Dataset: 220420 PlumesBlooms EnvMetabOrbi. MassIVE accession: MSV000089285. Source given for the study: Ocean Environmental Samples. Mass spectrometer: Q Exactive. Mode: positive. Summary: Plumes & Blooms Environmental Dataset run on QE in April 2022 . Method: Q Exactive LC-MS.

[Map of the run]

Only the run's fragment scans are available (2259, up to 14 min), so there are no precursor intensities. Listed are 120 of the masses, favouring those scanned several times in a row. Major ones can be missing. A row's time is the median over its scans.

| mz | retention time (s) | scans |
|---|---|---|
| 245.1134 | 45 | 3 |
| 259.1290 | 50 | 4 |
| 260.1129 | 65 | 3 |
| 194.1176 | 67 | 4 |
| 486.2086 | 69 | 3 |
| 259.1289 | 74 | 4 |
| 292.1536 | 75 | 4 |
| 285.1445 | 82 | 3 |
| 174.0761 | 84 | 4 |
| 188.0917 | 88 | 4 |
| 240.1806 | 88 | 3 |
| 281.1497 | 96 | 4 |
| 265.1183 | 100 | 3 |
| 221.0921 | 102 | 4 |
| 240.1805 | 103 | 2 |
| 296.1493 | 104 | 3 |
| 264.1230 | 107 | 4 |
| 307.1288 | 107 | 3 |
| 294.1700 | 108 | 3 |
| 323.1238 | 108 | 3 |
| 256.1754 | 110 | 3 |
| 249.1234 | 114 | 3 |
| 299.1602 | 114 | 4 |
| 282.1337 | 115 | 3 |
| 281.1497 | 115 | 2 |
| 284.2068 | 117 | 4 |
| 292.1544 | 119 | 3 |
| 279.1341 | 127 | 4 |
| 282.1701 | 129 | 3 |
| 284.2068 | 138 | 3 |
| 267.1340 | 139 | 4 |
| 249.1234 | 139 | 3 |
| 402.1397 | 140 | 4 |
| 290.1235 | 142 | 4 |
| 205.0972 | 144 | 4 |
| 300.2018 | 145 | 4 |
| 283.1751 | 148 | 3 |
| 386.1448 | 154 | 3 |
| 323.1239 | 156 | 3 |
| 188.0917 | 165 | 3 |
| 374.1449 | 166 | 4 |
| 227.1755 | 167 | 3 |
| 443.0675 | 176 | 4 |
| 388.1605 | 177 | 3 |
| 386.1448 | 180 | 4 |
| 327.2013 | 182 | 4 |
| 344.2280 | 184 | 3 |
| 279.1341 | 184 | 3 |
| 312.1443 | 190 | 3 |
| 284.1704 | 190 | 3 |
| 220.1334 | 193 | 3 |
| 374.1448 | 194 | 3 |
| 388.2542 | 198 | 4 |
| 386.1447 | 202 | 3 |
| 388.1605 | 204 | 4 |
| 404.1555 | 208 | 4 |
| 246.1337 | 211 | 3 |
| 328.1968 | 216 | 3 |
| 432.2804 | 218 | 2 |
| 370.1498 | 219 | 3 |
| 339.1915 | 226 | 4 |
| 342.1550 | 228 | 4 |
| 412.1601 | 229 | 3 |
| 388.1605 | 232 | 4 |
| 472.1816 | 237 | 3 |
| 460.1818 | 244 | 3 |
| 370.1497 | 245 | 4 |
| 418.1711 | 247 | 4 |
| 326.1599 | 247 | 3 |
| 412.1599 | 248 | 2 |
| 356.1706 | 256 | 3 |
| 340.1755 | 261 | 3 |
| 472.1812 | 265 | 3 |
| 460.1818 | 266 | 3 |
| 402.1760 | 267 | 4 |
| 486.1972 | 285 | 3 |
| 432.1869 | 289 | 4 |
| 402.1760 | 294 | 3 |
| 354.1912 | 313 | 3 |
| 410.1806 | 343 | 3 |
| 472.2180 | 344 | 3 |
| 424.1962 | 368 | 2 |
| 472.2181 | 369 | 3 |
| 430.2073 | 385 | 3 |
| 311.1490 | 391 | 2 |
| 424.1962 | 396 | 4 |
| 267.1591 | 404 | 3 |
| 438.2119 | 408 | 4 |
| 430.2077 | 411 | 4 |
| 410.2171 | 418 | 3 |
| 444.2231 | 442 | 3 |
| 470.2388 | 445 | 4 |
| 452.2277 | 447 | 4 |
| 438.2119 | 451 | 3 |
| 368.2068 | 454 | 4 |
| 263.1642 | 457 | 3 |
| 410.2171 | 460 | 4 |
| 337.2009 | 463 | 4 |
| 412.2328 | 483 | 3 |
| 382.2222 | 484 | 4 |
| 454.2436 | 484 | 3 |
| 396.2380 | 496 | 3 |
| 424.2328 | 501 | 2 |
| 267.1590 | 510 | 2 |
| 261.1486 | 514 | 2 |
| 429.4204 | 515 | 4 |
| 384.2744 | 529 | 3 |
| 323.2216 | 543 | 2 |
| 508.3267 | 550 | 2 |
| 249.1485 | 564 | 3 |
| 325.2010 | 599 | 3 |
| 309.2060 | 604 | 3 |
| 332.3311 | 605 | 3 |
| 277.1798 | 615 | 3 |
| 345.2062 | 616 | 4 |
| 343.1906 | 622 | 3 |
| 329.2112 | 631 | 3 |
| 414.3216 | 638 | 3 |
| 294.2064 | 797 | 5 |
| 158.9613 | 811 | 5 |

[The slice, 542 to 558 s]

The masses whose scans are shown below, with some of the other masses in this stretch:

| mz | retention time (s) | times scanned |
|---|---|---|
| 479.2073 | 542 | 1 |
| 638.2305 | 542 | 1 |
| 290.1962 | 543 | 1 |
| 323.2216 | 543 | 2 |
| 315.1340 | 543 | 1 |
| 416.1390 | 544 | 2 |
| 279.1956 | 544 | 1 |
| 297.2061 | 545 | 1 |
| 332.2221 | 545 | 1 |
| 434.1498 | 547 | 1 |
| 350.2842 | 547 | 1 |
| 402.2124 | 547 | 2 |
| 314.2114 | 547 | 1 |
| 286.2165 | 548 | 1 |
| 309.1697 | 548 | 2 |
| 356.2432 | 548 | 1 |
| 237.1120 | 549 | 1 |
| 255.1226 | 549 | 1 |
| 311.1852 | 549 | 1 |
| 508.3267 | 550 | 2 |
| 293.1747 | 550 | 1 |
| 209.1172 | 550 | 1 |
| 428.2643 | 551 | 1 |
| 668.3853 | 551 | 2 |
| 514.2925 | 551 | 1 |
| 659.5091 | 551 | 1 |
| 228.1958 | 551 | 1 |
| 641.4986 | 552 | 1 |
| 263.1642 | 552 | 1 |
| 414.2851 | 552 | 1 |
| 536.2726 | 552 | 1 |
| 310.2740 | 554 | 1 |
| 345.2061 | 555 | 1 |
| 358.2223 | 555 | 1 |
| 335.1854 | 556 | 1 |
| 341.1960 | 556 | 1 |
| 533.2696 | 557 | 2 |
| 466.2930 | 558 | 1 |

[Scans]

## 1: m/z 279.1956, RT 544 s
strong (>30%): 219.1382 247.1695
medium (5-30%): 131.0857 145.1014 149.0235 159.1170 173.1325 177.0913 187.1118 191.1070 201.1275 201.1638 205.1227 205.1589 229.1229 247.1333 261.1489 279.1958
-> Ion formula C17H27O3+; adduct and structure open. (p = 1.00).
Annotated peaks:
279.1958: C17H27O3+ precursor
247.1695: C16H23O2+
219.1382: C14H19O2+
205.1589: C14H21O+
205.1227: C13H17O2+
201.1638: C15H21+
201.1275: C14H17O+
191.1070: C12H15O2+
177.0913: C11H13O2+
173.1325: C13H17+
159.1170: C12H15+
145.1014: C11H13+
131.0857: C10H11+

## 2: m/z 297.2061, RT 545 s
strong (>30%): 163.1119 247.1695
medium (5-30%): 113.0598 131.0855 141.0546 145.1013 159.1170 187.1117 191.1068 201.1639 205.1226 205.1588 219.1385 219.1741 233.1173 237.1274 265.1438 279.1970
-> Likely formula C17H28O4 ([M+H]+, ion C17H29O4+). (p = 0.91).
Annotated peaks:
247.1695: C16H23O2+
219.1741: C15H23O+
219.1385: C14H19O2+
205.1588: C14H21O+
201.1639: C15H21+
163.1119: C11H15O+
159.1170: C12H15+
145.1013: C11H13+
141.0546: C7H9O3+
131.0855: C10H11+
113.0598: C6H9O2+

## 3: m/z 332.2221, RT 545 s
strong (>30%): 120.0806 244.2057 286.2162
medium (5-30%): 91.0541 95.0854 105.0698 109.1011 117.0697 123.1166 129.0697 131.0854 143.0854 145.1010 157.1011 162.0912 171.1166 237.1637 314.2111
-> Ion formula C20H30NO3+; adduct and structure open. (p = 1.00).
Annotated peaks:
314.2111: C20H28NO2+
286.2162: C19H28NO+
244.2057: C17H26N+
237.1637: C18H21+
171.1166: C13H15+
162.0912: C10H12NO+
157.1011: C12H13+
145.1010: C11H13+
143.0854: C11H11+
131.0854: C10H11+
129.0697: C10H9+
123.1166: C9H15+
120.0806: C8H10N+
117.0697: C9H9+
109.1011: C8H13+
105.0698: C8H9+
95.0854: C7H11+
91.0541: C7H7+

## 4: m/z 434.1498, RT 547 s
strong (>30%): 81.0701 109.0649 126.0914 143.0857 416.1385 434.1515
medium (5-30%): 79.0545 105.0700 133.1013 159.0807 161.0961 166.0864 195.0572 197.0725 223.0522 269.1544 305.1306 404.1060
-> Likely formula C20H29Cl2NO5 ([M+H]+, ion C20H30Cl2NO5+). (p = 0.90).
Annotated peaks:
434.1515: C20H30Cl2NO5+ precursor
416.1385: C20H28Cl2NO4+
305.1306: C18H22ClO2+
269.1544: C18H21O2+
223.0522: C12H12ClO2+
197.0725: C11H14ClO+
195.0572: C11H12ClO+
166.0864: C9H12NO2+
161.0961: C11H13O+
159.0807: C11H11O+
143.0857: C11H11+
133.1013: C10H13+
126.0914: C7H12NO+
109.0649: C7H9O+
105.0700: C8H9+
81.0701: C6H9+
79.0545: C6H7+

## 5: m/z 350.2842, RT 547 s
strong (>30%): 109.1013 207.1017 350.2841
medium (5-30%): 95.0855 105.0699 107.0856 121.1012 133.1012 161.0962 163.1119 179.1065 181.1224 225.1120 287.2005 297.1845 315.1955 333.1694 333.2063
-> Low-mass fragments fit 133.1012 C10H13+, 121.1012 C9H13+, 109.1013 C8H13+, 107.0856 C8H11+, 105.0699 C8H9+, 95.0855 C7H11+. No formula scored well. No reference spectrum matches.

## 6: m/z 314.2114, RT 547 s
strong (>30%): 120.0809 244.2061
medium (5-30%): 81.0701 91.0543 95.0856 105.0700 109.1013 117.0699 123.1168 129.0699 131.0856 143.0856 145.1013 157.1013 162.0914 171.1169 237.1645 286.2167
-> Tentative composition C20H28NO2+. (p = 0.79).
Annotated peaks:
286.2167: C19H28NO+
244.2061: C17H26N+
237.1645: C18H21+
171.1169: C13H15+
162.0914: C10H12NO+
157.1013: C12H13+
145.1013: C11H13+
143.0856: C11H11+
131.0856: C10H11+
129.0699: C10H9+
123.1168: C9H15+
120.0809: C8H10N+
117.0699: C9H9+
109.1013: C8H13+
105.0700: C8H9+
95.0856: C7H11+
91.0543: C7H7+
81.0701: C6H9+

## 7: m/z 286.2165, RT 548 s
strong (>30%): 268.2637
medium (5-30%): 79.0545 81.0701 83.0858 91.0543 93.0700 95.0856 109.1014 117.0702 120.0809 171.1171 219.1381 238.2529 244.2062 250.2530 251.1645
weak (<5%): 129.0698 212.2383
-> Ion formula C19H28NO+; adduct and structure open. A better scan would help confirm this. Much of the strong signal is not assigned to this ion.

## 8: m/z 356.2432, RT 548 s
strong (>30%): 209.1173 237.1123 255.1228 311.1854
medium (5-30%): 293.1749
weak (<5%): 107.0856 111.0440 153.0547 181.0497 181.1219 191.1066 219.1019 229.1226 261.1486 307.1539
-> Likely formula C19H30O5 ([M+NH4]+, ion C19H34NO5+). (p = 0.87).
Annotated peaks:
311.1854: C17H27O5+
293.1749: C17H25O4+
255.1228: C13H19O5+
209.1173: C12H17O3+

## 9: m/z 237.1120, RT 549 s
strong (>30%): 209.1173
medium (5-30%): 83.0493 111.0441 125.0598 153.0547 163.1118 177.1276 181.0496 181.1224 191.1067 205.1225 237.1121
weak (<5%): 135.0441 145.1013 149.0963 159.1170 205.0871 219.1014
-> Ion formula C13H17O4+; adduct and structure open. (p = 0.99).
Annotated peaks:
237.1121: C13H17O4+ precursor
209.1173: C12H17O3+
191.1067: C12H15O2+
181.1224: C11H17O2+
181.0496: C9H9O4+
163.1118: C11H15O+
153.0547: C8H9O3+
125.0598: C7H9O2+
111.0441: C6H7O2+
83.0493: C5H7O+

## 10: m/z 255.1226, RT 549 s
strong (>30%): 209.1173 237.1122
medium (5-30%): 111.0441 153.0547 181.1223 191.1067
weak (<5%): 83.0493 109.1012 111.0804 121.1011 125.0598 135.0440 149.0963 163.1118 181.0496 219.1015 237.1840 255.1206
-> Ion formula C13H19O5+; adduct and structure open. (p = 1.00).
Annotated peaks:
255.1206: C13H19O5+ precursor
237.1122: C13H17O4+
209.1173: C12H17O3+
191.1067: C12H15O2+
181.1223: C11H17O2+
153.0547: C8H9O3+
111.0441: C6H7O2+

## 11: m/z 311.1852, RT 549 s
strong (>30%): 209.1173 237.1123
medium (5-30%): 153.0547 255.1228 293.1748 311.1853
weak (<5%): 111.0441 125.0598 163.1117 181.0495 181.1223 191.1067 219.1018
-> Tentative composition C17H27O5+. (p = 0.83).
Annotated peaks:
311.1853: C17H27O5+ precursor
293.1748: C17H25O4+
255.1228: C13H19O5+
237.1123: C13H17O4+
209.1173: C12H17O3+
191.1067: C12H15O2+
181.0495: C9H9O4+
153.0547: C8H9O3+

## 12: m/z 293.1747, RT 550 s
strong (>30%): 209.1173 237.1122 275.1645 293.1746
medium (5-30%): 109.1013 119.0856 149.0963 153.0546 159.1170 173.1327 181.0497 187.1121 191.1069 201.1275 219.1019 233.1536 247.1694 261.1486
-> Ion formula C17H25O4+; adduct and structure open. (p = 1.00).
Annotated peaks:
293.1746: C17H25O4+ precursor
275.1645: C17H23O3+
261.1486: C16H21O3+
247.1694: C16H23O2+
237.1122: C13H17O4+
233.1536: C15H21O2+
219.1019: C13H15O3+
209.1173: C12H17O3+
201.1275: C14H17O+
191.1069: C12H15O2+
187.1121: C13H15O+
181.0497: C9H9O4+
173.1327: C13H17+
159.1170: C12H15+
153.0546: C8H9O3+
149.0963: C10H13O+
119.0856: C9H11+
109.1013: C8H13+

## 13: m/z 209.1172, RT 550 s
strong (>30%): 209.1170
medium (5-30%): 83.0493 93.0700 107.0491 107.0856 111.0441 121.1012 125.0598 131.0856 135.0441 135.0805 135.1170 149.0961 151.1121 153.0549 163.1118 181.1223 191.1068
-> Ion formula C12H17O3+; adduct and structure open. (p = 1.00).
Annotated peaks:
209.1170: C12H17O3+ precursor
191.1068: C12H15O2+
181.1223: C11H17O2+
163.1118: C11H15O+
153.0549: C8H9O3+
151.1121: C10H15O+
149.0961: C10H13O+
135.1170: C10H15+
135.0805: C9H11O+
135.0441: C8H7O2+
131.0856: C10H11+
125.0598: C7H9O2+
121.1012: C9H13+
111.0441: C6H7O2+
107.0856: C8H11+
107.0491: C7H7O+
93.0700: C7H9+
83.0493: C5H7O+

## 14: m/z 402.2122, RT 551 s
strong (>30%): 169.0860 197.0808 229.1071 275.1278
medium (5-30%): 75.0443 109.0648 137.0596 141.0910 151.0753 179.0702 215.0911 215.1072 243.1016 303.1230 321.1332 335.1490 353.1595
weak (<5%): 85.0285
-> Likely formula C19H28O8 ([M+NH4]+, ion C19H32NO8+). (p = 0.99).
Annotated peaks:
353.1595: C18H25O7+
335.1490: C18H23O6+
321.1332: C17H21O6+
303.1230: C17H19O5+
275.1278: C16H19O4+
229.1071: C11H17O5+
215.1072: C14H15O2+
215.0911: C10H15O5+
197.0808: C10H13O4+
179.0702: C10H11O3+
169.0860: C9H13O3+
151.0753: C9H11O2+
141.0910: C8H13O2+
137.0596: C8H9O2+
109.0648: C7H9O+
85.0285: C4H5O2+
75.0443: C3H7O2+

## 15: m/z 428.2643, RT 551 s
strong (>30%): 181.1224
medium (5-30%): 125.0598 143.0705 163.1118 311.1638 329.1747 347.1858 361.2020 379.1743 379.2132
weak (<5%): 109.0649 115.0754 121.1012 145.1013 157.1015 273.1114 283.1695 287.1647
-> Likely formula C22H34O7 ([M+NH4]+, ion C22H38NO7+). (p = 0.87).
Annotated peaks:
361.2020: C21H29O5+
347.1858: C20H27O5+
329.1747: C20H25O4+
311.1638: C20H23O3+
283.1695: C19H23O2+
181.1224: C11H17O2+
163.1118: C11H15O+
157.1015: C12H13+
145.1013: C11H13+
143.0705: C7H11O3+
125.0598: C7H9O2+
121.1012: C9H13+
115.0754: C6H11O2+
109.0649: C7H9O+

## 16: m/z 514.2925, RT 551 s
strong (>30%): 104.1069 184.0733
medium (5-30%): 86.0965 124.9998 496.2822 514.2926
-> LPC 18:5, C26H44NO7P, [M+H]+; lysophosphatidylcholine by its class-specific fragments.
Annotated peaks:
514.2926: C26H45NO7P+ precursor
496.2822: C26H43NO6P+
184.0733: C5H15NO4P+
124.9998: C2H6O4P+
104.1069: C5H14NO+
86.0965: C5H12N+

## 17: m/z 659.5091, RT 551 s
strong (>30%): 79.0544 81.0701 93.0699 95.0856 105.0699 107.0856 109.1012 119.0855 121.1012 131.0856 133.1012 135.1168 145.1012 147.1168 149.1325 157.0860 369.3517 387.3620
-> Tentative composition C37H71O9+. Another ion of the same compound would help confirm this. (p = 0.77).
Annotated peaks:
157.0860: C8H13O3+
149.1325: C11H17+
147.1168: C11H15+
145.1012: C11H13+
135.1168: C10H15+
133.1012: C10H13+
131.0856: C10H11+
121.1012: C9H13+
119.0855: C9H11+
109.1012: C8H13+
107.0856: C8H11+
105.0699: C8H9+
95.0856: C7H11+
93.0699: C7H9+
81.0701: C6H9+
79.0544: C6H7+

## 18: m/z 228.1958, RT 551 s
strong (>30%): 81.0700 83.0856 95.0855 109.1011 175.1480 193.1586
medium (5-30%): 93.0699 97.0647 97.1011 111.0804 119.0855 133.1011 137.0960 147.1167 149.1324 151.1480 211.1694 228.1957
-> Ion formula C13H26NO2+; adduct and structure open. (p = 1.00). Class: Fatty Acyls.
Annotated peaks:
228.1957: C13H26NO2+ precursor
211.1694: C13H23O2+
193.1586: C13H21O+
175.1480: C13H19+
151.1480: C11H19+
149.1324: C11H17+
147.1167: C11H15+
133.1011: C10H13+
119.0855: C9H11+
111.0804: C7H11O+
109.1011: C8H13+
97.1011: C7H13+
97.0647: C6H9O+
95.0855: C7H11+
93.0699: C7H9+
83.0856: C6H11+
81.0700: C6H9+

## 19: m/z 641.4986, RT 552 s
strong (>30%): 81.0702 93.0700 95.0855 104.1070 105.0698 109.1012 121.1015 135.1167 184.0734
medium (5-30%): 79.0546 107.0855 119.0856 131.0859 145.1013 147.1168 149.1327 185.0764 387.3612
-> Low-mass fragments fit 149.1327 C11H17+, 147.1168 C11H15+, 145.1013 C11H13+, 135.1167 C10H15+, 131.0859 C10H11+, 121.1015 C9H13+, 119.0856 C9H11+, 109.1012 C8H13+, 107.0855 C8H11+, 105.0698 C8H9+, 104.1070 C5H14NO+, 95.0855 C7H11+, 93.0700 C7H9+, 81.0702 C6H9+, 79.0546 C6H7+. Often a marker: 104.1070 (choline); isomers are possible. No formula scored well. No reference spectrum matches.

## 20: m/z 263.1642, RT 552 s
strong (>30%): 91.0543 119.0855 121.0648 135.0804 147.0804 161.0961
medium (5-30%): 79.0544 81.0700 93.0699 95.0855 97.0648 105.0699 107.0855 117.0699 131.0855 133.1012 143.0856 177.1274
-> Ion formula C16H23O3+; adduct and structure open. (p = 1.00).
Annotated peaks:
177.1274: C12H17O+
161.0961: C11H13O+
147.0804: C10H11O+
143.0856: C11H11+
135.0804: C9H11O+
133.1012: C10H13+
131.0855: C10H11+
121.0648: C8H9O+
119.0855: C9H11+
117.0699: C9H9+
107.0855: C8H11+
105.0699: C8H9+
97.0648: C6H9O+
95.0855: C7H11+
93.0699: C7H9+
91.0543: C7H7+
81.0700: C6H9+
79.0544: C6H7+

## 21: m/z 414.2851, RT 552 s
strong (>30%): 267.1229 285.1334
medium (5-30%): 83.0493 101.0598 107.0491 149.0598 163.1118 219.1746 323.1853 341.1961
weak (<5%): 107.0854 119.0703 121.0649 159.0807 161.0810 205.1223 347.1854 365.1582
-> Ion formula C22H40NO6+; adduct and structure open.

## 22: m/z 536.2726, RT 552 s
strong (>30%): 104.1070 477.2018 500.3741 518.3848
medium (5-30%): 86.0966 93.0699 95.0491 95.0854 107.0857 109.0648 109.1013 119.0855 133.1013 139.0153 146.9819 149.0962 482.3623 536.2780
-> Comes out with scan 16, and together they fit one molecule, C26H44NO7P, as [M+H]+ there and [M+Na]+ here. Without that clue: Low-mass fragments fit 149.0962 C10H13O+, 133.1013 C10H13+, 119.0855 C9H11+, 109.1013 C8H13+, 109.0648 C7H9O+, 107.0857 C8H11+, 104.1070 C5H14NO+, 95.0854 C7H11+, 95.0491 C6H7O+, 93.0699 C7H9+, 86.0966 C5H12N+. Often a marker: 104.1070 (choline); isomers are possible. No formula scored well. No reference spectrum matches.

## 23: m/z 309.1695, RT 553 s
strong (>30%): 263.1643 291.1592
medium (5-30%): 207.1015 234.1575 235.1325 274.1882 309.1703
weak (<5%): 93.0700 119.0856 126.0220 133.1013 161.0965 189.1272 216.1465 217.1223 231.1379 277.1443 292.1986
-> Ion formula C17H25O5+; adduct and structure open. (p = 1.00).
Annotated peaks:
309.1703: C17H25O5+ precursor
291.1592: C17H23O4+
263.1643: C16H23O3+
235.1325: C14H19O3+
231.1379: C15H19O2+
217.1223: C14H17O2+
207.1015: C12H15O3+

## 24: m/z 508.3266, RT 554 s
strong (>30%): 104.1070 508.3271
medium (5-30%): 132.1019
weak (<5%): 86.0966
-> [M+H]+ of C28H45NO7; probably CCC=CCC=CCC=CCC=CCC=CCC(=O)OCC(O)COC(OCC[N+](C)(C)C)C(=O)[O-] or a near isomer. (p = 0.71).
Annotated peaks:
508.3271: C28H46NO7+ precursor
132.1019: C6H14NO2+
104.1070: C5H14NO+

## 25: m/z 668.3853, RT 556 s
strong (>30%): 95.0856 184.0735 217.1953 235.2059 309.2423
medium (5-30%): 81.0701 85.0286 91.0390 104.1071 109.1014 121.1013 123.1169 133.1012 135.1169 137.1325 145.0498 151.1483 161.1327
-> Candidate ion formulas, none certain: C31H58NO14+, score 0.84. Assuming C31H58NO14+: peaks explained: 309.2423 C19H33O3+, 235.2059 C16H27O+, 217.1953 C16H25+, 161.1327 C12H17+, 151.1483 C11H19+, 145.0498 C6H9O4+, 137.1325 C10H17+, 135.1169 C10H15+, 133.1012 C10H13+, 123.1169 C9H15+, 121.1013 C9H13+, 109.1014 C8H13+, 95.0856 C7H11+, 91.0390 C3H7O3+, 85.0286 C4H5O2+, 81.0701 C6H9+. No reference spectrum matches.

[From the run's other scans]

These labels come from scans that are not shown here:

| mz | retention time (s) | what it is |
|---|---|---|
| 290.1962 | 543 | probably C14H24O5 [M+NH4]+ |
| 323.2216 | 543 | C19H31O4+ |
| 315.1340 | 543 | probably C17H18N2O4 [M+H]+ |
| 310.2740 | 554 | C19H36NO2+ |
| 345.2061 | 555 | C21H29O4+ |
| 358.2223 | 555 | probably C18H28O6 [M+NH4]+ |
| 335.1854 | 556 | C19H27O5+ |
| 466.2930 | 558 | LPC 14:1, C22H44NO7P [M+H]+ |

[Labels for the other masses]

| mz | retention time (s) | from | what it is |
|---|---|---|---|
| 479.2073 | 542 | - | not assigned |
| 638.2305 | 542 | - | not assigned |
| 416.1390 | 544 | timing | probably [M+H-H2O]+ of the molecule that gives 434.1498 (C20H29Cl2NO5) |
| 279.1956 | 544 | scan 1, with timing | probably [M+H-H2O]+ of the molecule that gives 297.2061 (C17H28O4) |
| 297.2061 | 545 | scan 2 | probably C17H28O4 [M+H]+ |
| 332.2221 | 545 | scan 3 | C20H30NO3+ |
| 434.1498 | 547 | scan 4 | probably C20H29Cl2NO5 [M+H]+ |
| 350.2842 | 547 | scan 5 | not assigned |
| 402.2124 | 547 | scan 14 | probably C19H28O8 [M+NH4]+ |
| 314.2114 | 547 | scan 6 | tentatively C20H28NO2+ |
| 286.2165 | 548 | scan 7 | probably C19H28NO+ (the spectrum may be mixed) |
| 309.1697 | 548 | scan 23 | C17H25O5+ |
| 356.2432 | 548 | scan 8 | probably C19H30O5 [M+NH4]+ |
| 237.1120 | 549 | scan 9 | C13H17O4+ |
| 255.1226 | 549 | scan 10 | C13H19O5+ |
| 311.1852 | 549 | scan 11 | tentatively C17H27O5+ |
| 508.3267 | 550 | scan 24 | likely CCC=CCC=CCC=CCC=CCC=CCC(=O)OCC(O)COC(OCC[N+](C)(C)C)C(=O)[O-] or an isomer, C28H45NO7 [M+H]+ |
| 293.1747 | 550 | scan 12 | C17H25O4+ |
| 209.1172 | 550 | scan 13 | C12H17O3+ |
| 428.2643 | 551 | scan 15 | probably C22H34O7 [M+NH4]+ |
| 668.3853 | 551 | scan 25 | not assigned |
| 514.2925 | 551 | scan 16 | LPC 18:5, C26H44NO7P [M+H]+ |
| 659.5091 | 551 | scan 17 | tentatively C37H71O9+ |
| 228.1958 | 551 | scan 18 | C13H26NO2+ |
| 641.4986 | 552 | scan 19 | not assigned |
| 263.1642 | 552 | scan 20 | C16H23O3+ |
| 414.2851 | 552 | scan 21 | probably C22H40NO6+ |
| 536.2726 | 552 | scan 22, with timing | probably [M+Na]+ of the molecule that gives 514.2925 (LPC 18:5) |
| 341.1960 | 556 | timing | probably [M+H]+ of the molecule that gives 358.2223 (C18H28O6) |
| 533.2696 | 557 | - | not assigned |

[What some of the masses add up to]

- At 545 s, 2 masses probably come from one molecule, C17H28O4: 297.2061 [M+H]+ and 279.1956 [M+H-H2O]+.
- At 547 s, 2 masses probably come from one molecule, C20H29Cl2NO5: 434.1498 [M+H]+ and 416.1390 [M+H-H2O]+.
- At 551 s, 2 masses probably come from one molecule, LPC 18:5 (C26H44NO7P): 514.2925 [M+H]+ and 536.2726 [M+Na]+.
- At 555 s, 2 masses probably come from one molecule, C18H28O6: 358.2223 [M+NH4]+ and 341.1960 [M+H]+.